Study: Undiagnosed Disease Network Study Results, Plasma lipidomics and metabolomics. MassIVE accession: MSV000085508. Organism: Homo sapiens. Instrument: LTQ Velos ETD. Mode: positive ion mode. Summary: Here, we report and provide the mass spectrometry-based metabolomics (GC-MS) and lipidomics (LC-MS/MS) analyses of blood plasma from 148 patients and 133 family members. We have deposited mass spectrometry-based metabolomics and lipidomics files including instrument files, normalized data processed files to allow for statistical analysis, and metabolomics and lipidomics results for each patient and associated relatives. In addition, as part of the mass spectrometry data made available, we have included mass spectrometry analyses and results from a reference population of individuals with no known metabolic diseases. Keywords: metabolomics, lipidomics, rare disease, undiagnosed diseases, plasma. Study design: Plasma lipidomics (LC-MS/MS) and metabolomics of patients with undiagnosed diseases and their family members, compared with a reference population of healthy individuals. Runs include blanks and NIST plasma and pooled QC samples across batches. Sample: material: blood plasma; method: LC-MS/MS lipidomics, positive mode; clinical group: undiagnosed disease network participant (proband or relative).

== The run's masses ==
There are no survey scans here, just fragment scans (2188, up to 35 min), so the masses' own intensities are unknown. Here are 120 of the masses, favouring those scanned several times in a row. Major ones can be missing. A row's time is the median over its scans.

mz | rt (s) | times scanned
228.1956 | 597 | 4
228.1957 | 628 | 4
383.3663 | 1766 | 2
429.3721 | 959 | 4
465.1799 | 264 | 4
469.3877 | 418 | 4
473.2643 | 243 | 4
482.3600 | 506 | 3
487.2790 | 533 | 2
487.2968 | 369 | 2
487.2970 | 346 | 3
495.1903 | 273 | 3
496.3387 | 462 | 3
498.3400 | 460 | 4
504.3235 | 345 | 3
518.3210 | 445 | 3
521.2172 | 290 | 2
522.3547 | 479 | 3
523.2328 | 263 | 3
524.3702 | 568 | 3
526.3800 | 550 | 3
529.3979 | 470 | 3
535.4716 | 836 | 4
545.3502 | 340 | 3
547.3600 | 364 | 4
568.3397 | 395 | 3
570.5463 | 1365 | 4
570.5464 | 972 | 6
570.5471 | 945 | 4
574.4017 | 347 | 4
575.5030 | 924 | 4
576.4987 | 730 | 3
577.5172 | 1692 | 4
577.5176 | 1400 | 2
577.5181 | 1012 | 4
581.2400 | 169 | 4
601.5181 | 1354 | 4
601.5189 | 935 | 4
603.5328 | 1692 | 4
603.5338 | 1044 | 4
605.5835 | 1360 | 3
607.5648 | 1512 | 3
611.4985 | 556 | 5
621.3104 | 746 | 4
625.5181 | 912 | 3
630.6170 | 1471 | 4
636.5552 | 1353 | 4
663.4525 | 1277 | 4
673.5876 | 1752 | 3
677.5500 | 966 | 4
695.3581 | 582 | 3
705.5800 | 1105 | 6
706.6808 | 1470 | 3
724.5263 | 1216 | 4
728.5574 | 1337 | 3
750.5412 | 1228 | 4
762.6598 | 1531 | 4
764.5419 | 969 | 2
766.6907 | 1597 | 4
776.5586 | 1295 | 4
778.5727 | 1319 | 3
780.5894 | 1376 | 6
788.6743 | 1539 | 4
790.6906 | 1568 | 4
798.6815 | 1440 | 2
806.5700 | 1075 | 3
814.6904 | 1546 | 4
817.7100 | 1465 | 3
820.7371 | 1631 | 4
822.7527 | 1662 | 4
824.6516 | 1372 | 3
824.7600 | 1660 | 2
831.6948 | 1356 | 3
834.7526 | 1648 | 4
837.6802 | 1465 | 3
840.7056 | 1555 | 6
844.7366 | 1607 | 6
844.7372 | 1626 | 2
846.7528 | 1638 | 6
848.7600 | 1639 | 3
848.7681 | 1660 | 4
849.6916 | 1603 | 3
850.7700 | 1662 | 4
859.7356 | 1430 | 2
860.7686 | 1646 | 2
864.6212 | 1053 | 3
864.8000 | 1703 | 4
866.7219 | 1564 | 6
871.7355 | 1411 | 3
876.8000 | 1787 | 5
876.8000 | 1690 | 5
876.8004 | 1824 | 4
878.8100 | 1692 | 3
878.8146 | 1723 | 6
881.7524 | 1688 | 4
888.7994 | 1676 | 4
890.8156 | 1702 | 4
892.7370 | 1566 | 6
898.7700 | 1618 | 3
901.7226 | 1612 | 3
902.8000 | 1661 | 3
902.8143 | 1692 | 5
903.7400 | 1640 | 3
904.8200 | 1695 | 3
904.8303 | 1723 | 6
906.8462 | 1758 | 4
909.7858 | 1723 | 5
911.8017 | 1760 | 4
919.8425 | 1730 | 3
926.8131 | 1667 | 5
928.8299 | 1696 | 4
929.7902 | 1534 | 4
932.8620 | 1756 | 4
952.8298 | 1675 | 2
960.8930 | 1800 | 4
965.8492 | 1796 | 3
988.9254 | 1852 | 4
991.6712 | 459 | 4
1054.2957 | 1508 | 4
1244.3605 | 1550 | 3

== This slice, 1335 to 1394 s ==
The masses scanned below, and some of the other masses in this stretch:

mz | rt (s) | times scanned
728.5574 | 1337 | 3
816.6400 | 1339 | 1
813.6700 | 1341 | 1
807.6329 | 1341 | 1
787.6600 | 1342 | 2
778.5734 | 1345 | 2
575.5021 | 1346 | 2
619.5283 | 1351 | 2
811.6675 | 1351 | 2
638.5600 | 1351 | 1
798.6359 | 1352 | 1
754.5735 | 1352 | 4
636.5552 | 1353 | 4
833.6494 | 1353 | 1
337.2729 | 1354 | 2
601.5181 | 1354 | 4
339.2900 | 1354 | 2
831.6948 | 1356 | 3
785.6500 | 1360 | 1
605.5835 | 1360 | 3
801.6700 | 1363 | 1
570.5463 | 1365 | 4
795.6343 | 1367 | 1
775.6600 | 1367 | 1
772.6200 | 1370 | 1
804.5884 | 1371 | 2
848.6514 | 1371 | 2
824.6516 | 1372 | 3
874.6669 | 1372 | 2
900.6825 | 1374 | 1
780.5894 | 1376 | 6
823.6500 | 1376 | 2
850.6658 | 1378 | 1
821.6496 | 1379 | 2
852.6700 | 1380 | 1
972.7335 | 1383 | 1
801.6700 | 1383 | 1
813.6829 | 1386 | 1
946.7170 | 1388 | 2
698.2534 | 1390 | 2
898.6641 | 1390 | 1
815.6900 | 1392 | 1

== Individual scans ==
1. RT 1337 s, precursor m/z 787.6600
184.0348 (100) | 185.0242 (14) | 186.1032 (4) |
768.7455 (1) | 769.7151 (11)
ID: Tentative composition C45H90N2O6P+. The selected precursor is its M+2 isotope peak.

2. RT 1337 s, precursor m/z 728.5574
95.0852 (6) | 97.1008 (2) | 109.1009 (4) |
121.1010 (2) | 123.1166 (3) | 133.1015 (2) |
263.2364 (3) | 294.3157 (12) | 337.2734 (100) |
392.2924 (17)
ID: The ion is C41H79NO7P+. Class: Glycerophospholipids.
Peak assignments: 95.0852: C7H11+ | 294.3157: C20H40N+ | 337.2734: C21H37O3+ | 392.2924: C20H43NO4P+

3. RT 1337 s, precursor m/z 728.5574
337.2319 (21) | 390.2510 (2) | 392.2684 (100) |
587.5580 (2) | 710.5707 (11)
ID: The ion is C41H79NO7P+. Class: Glycerophospholipids. A better scan would help confirm this.

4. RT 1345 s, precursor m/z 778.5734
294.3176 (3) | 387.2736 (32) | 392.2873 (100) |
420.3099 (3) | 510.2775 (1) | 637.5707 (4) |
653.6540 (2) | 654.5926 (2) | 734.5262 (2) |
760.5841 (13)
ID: Tentative composition C45H81NO7P+. A better scan would help confirm this.

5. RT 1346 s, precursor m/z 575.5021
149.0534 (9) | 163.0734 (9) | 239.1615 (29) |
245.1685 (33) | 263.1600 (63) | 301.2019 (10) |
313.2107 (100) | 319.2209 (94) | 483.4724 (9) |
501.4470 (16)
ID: The ion is C37H67O4+. A better scan would help confirm this. Much of the strong signal is not assigned to this ion.

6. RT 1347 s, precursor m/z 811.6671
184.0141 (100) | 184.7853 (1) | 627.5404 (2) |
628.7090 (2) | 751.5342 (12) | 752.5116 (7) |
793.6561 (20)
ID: Tentative composition C47H92N2O6P+. A better scan would help confirm this.

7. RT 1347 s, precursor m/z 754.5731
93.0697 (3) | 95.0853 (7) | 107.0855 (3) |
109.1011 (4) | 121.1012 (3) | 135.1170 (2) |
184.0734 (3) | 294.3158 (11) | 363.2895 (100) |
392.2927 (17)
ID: The ion is C43H81NO7P+. Class: Glycerophospholipids.
Peak assignments: 95.0853: C7H11+ | 294.3158: C20H40N+ | 363.2895: C23H39O3+ | 392.2927: C20H43NO4P+

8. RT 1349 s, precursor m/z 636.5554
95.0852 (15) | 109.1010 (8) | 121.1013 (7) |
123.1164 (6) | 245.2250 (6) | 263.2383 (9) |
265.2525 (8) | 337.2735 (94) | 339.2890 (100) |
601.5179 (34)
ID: Fragments are those of a diacylglycerol. Mass fits DG 18:1_18:2, C39H70O5, as [M+NH4]+. Double-bond positions are not determined.
Peak assignments: 95.0852: C7H11+ | 109.1010: C8H13+ | 121.1013: C9H13+ | 123.1164: C9H15+ | 265.2525: C18H33O+ | 337.2735: C21H37O3+ | 339.2890: C21H39O3+ | 601.5179: C39H69O4+ (loss of H2O + NH3)

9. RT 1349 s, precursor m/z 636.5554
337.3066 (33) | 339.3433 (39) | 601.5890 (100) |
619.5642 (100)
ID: Likely inorganic or metal-containing ion.

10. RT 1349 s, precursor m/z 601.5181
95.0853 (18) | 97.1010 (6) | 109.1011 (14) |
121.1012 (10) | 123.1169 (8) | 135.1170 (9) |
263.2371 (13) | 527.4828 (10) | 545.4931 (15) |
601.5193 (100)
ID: Elutes with scan 8, and the two masses fit one molecule, C39H70O5, as [M+NH4]+ there and [M+H-H2O]+ here. That would make the ion C39H69O4+.
Peak assignments: 95.0853: C7H11+ | 97.1010: C7H13+ | 109.1011: C8H13+ | 121.1012: C9H13+ | 123.1169: C9H15+ | 135.1170: C10H15+ | 263.2371: C18H31O+ | 527.4828: C36H63O2+ (loss of C3H6O2) | 545.4931: C36H65O3+ (loss of C3H4O) | 601.5193: C39H69O4+ precursor

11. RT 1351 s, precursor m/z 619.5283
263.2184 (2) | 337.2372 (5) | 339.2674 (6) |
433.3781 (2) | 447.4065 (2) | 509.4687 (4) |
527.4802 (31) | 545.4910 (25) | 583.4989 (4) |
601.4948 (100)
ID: Comes out with scan 8, and the two masses fit one molecule, C39H70O5, as [M+NH4]+ there and [M+H]+ here. That would make the ion C39H71O5+.

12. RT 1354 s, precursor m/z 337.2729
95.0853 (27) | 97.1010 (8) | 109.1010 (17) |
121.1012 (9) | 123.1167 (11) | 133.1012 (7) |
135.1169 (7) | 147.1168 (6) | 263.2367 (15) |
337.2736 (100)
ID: The ion is C21H37O3+.
Peak assignments: 95.0853: C7H11+ | 97.1010: C7H13+ | 109.1010: C8H13+ | 121.1012: C9H13+ | 123.1167: C9H15+ | 133.1012: C10H13+ | 135.1169: C10H15+ | 147.1168: C11H15+ (loss of C10H22O3) | 263.2367: C18H31O+ (loss of C3H6O2) | 337.2736: C21H37O3+ precursor

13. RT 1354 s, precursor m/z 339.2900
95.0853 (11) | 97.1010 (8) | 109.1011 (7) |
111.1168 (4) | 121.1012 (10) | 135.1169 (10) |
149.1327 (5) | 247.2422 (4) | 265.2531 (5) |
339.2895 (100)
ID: The ion is C21H39O3+.
Peak assignments: 95.0853: C7H11+ | 97.1010: C7H13+ | 109.1011: C8H13+ | 111.1168: C8H15+ | 121.1012: C9H13+ | 135.1169: C10H15+ | 149.1327: C11H17+ (loss of C10H22O3) | 247.2422: C18H31+ (loss of C3H8O3) | 265.2531: C18H33O+ (loss of C3H6O2) | 339.2895: C21H39O3+ precursor

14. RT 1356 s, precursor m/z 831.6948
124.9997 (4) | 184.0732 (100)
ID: Likely formula C47H95N2O7P ([M+H]+, ion C47H96N2O7P+).
Peak assignments: 124.9997: C2H6O4P+ | 184.0732: C5H15NO4P+

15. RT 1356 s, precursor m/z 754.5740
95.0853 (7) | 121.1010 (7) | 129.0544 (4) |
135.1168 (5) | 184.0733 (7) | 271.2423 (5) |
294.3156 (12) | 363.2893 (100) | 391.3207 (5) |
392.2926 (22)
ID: The ion is C43H81NO7P+. Class: Glycerophospholipids.
Peak assignments: 95.0853: C7H11+ | 121.1010: C9H13+ | 135.1168: C10H15+ | 184.0733: C5H15NO4P+ | 271.2423: C20H31+ | 294.3156: C20H40N+ | 363.2893: C23H39O3+ | 391.3207: C25H43O3+ | 392.2926: C20H43NO4P+

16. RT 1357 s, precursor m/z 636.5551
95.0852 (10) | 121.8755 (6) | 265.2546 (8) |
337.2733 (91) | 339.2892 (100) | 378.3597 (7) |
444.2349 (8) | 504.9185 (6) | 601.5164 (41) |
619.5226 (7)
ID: Level 3: DG 18:1_18:2 | C39H70O5 | [M+NH4]+. Double-bond positions are not determined.
Peak assignments: 95.0852: C7H11+ | 337.2733: C21H37O3+ | 339.2892: C21H39O3+

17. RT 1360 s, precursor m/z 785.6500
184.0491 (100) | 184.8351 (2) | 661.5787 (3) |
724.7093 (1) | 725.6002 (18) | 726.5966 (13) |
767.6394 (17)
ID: A weak lead: SM 40:2;O2, C45H89N2O6P, [M+H]+. A better scan would help confirm this.
Peak assignments: 767.6394: C45H88N2O5P+ (loss of H2O)

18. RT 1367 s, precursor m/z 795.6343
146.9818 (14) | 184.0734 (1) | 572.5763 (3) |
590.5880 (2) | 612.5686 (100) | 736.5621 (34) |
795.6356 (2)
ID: Likely formula C44H89N2O6P ([M+Na]+, ion C44H89N2NaO6P+). Class: Sphingolipids.
Peak assignments: 146.9818: C2H5NaO4P+ | 612.5686: C39H75NNaO2+ (loss of C5H14NO4P) | 736.5621: C41H80NNaO6P+ (loss of C3H9N) | 795.6356: C44H89N2NaO6P+ precursor

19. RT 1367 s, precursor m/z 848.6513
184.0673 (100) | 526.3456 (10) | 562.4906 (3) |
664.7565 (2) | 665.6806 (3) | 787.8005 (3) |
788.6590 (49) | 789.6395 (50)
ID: Tentative composition C50H91NO7P+. A better scan would help confirm this.

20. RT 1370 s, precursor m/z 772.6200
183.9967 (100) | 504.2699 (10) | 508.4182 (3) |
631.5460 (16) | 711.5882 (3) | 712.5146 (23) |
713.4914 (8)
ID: Tentative composition C44H87NO7P+. A better scan would help confirm this. Much of the strong signal is not assigned to this ion.

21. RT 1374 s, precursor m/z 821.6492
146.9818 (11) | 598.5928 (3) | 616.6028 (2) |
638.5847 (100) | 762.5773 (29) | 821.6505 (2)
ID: Likely formula C46H91N2O6P ([M+Na]+, ion C46H91N2NaO6P+). Class: Sphingolipids.
Peak assignments: 146.9818: C2H5NaO4P+ | 762.5773: C43H82NNaO6P+ (loss of C3H9N) | 821.6505: C46H91N2NaO6P+ precursor

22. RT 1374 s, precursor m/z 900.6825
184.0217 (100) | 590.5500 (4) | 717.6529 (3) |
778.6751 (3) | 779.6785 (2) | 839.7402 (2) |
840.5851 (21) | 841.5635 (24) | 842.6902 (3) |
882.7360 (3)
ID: Tentative composition C54H95NO7P+. A better scan would help confirm this. Much of the strong signal is not assigned to this ion.

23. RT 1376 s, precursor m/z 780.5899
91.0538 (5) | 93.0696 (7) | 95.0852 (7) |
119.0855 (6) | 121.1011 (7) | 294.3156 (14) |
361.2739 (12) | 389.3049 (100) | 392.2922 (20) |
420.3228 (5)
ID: The ion is C45H83NO7P+. Class: Glycerophospholipids.
Peak assignments: 91.0538: C7H7+ | 93.0696: C7H9+ | 95.0852: C7H11+ | 119.0855: C9H11+ | 121.1011: C9H13+ | 294.3156: C20H40N+ | 361.2739: C23H37O3+ | 389.3049: C25H41O3+ | 392.2922: C20H43NO4P+ | 420.3228: C22H47NO4P+

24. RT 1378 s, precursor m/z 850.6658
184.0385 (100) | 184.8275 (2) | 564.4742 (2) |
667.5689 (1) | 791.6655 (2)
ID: Likely formula C50H92NO7P ([M+H]+, ion C50H93NO7P+). Class: Glycerophospholipids. A better scan would help confirm this.
Peak assignments: 184.0385: C11H6NO2+

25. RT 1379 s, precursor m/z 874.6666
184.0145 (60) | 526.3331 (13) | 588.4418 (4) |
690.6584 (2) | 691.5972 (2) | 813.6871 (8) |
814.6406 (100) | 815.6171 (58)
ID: Tentative composition C52H93NO7P+. A better scan would help confirm this.
Peak assignments: 815.6171: C49H86NO6P+•

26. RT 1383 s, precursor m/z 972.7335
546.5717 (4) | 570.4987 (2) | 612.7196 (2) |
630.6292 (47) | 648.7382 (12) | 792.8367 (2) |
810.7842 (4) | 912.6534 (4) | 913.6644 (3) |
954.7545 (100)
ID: Tentative composition C54H102NO13+. A better scan would help confirm this. Much of the strong signal is not assigned to this ion.

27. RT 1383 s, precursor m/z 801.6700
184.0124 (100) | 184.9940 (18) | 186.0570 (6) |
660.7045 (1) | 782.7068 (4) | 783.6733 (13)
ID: Tentative composition C46H92N2O6P+. The selected precursor is its M+2 isotope peak.

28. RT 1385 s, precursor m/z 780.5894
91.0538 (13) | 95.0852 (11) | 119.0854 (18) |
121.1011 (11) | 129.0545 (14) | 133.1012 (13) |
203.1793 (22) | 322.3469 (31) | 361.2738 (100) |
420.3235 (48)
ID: The ion is C45H83NO7P+. Class: Glycerophospholipids.
Peak assignments: 91.0538: C7H7+ | 95.0852: C7H11+ | 119.0854: C9H11+ | 121.1011: C9H13+ | 129.0545: C6H9O3+ | 133.1012: C10H13+ | 203.1793: C15H23+ | 322.3469: C22H44N+ | 361.2738: C23H37O3+ | 420.3235: C22H47NO4P+

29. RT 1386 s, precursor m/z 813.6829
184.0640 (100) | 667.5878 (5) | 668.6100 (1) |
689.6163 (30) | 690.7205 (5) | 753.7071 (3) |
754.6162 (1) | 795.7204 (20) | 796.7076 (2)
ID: A weak lead: SM 42:2;O2, C47H93N2O6P, [M+H]+.

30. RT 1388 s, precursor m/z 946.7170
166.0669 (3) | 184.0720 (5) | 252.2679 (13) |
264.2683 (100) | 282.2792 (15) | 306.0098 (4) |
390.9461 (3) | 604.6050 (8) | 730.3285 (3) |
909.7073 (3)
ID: Likely formula C52H99NO13 ([M+H]+, ion C52H100NO13+). Class: Sphingolipids.
Peak assignments: 252.2679: C17H34N+ | 264.2683: C18H34N+ | 282.2792: C18H36NO+ | 306.0098: C9H8NO11+

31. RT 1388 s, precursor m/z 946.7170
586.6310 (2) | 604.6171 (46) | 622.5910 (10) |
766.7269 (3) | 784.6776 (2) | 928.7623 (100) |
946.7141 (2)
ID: The ion is C52H100NO13+. A better scan would help confirm this. Much of the strong signal is not assigned to this ion.

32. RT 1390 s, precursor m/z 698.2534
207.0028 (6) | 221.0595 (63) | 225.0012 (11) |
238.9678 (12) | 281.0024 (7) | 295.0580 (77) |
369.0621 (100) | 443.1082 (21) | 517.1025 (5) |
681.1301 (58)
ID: Likely siloxane background ion. A better scan would help confirm this.

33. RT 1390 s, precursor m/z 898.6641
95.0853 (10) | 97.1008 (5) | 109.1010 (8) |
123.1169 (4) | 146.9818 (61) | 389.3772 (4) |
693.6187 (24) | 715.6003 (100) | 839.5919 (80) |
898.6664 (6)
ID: A weak lead: PC O-44:6, C52H94NO7P, [M+Na]+.
Peak assignments: 95.0853: C7H11+ | 97.1008: C7H13+ | 109.1010: C8H13+ | 123.1169: C9H15+ | 146.9818: C2H5NaO4P+ | 693.6187: C47H81O3+ | 839.5919: C49H85NaO7P+ (loss of C3H9N) | 898.6664: C52H94NNaO7P+ precursor

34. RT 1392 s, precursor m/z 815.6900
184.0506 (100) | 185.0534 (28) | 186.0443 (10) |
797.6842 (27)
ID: Tentative composition C47H94N2O6P+. The selected precursor is its M+2 isotope peak.

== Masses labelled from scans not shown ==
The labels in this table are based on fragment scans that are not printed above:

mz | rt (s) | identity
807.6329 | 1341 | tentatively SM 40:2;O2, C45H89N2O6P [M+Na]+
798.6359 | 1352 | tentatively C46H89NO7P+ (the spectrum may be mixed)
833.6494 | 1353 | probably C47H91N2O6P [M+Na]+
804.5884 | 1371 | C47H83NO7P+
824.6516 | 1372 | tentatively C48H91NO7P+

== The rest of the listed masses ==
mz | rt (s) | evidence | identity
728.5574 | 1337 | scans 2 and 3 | C41H79NO7P+
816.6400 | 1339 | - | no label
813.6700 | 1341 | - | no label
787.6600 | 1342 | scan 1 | perhaps an isotope peak of C45H90N2O6P+
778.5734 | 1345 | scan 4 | tentatively C45H81NO7P+
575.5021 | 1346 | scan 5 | probably C37H67O4+ (the spectrum may be mixed)
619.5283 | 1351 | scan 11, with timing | probably [M+H]+ of the molecule that gives 636.5552 (DG 18:1_18:2)
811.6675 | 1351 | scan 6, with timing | probably [M+H]+ of the molecule that gives 833.6494 (C47H91N2O6P)
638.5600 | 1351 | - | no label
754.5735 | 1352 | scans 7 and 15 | C43H81NO7P+
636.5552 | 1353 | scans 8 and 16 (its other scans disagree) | DG 18:1_18:2, C39H70O5 [M+NH4]+
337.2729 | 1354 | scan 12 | C21H37O3+
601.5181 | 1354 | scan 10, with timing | probably [M+H-H2O]+ of the molecule that gives 636.5552 (DG 18:1_18:2)
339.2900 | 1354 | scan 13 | C21H39O3+
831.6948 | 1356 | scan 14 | probably C47H95N2O7P [M+H]+
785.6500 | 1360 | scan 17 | tentatively SM 40:2;O2, C45H89N2O6P [M+H]+
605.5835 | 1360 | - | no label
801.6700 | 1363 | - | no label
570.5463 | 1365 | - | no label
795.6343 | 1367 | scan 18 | probably C44H89N2O6P [M+Na]+
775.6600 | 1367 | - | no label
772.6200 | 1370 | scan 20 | tentatively C44H87NO7P+ (the spectrum may be mixed)
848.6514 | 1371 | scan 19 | tentatively C50H91NO7P+
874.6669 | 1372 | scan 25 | tentatively C52H93NO7P+
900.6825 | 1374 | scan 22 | tentatively C54H95NO7P+ (the spectrum may be mixed)
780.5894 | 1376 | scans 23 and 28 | C45H83NO7P+
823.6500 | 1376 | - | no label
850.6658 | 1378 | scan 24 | probably C50H92NO7P [M+H]+
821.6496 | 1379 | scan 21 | probably C46H91N2O6P [M+Na]+
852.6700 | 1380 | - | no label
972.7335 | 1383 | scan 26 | tentatively C54H102NO13+ (the spectrum may be mixed)
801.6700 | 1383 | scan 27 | perhaps an isotope peak of C46H92N2O6P+
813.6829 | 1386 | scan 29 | tentatively SM 42:2;O2, C47H93N2O6P [M+H]+
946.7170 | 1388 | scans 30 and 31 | probably C52H99NO13 [M+H]+
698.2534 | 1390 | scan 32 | probably a siloxane background ion
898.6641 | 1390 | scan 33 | tentatively PC O-44:6, C52H94NO7P [M+Na]+
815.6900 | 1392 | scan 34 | perhaps an isotope peak of C47H94N2O6P+

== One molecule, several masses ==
- At 1353 s, 3 masses probably come from one molecule, DG 18:1_18:2 (C39H70O5): 636.5552 [M+NH4]+, 619.5283 [M+H]+ and 601.5181 [M+H-H2O]+.
- At 1353 s, 2 masses probably come from one molecule, C47H91N2O6P: 833.6494 [M+Na]+ and 811.6675 [M+H]+.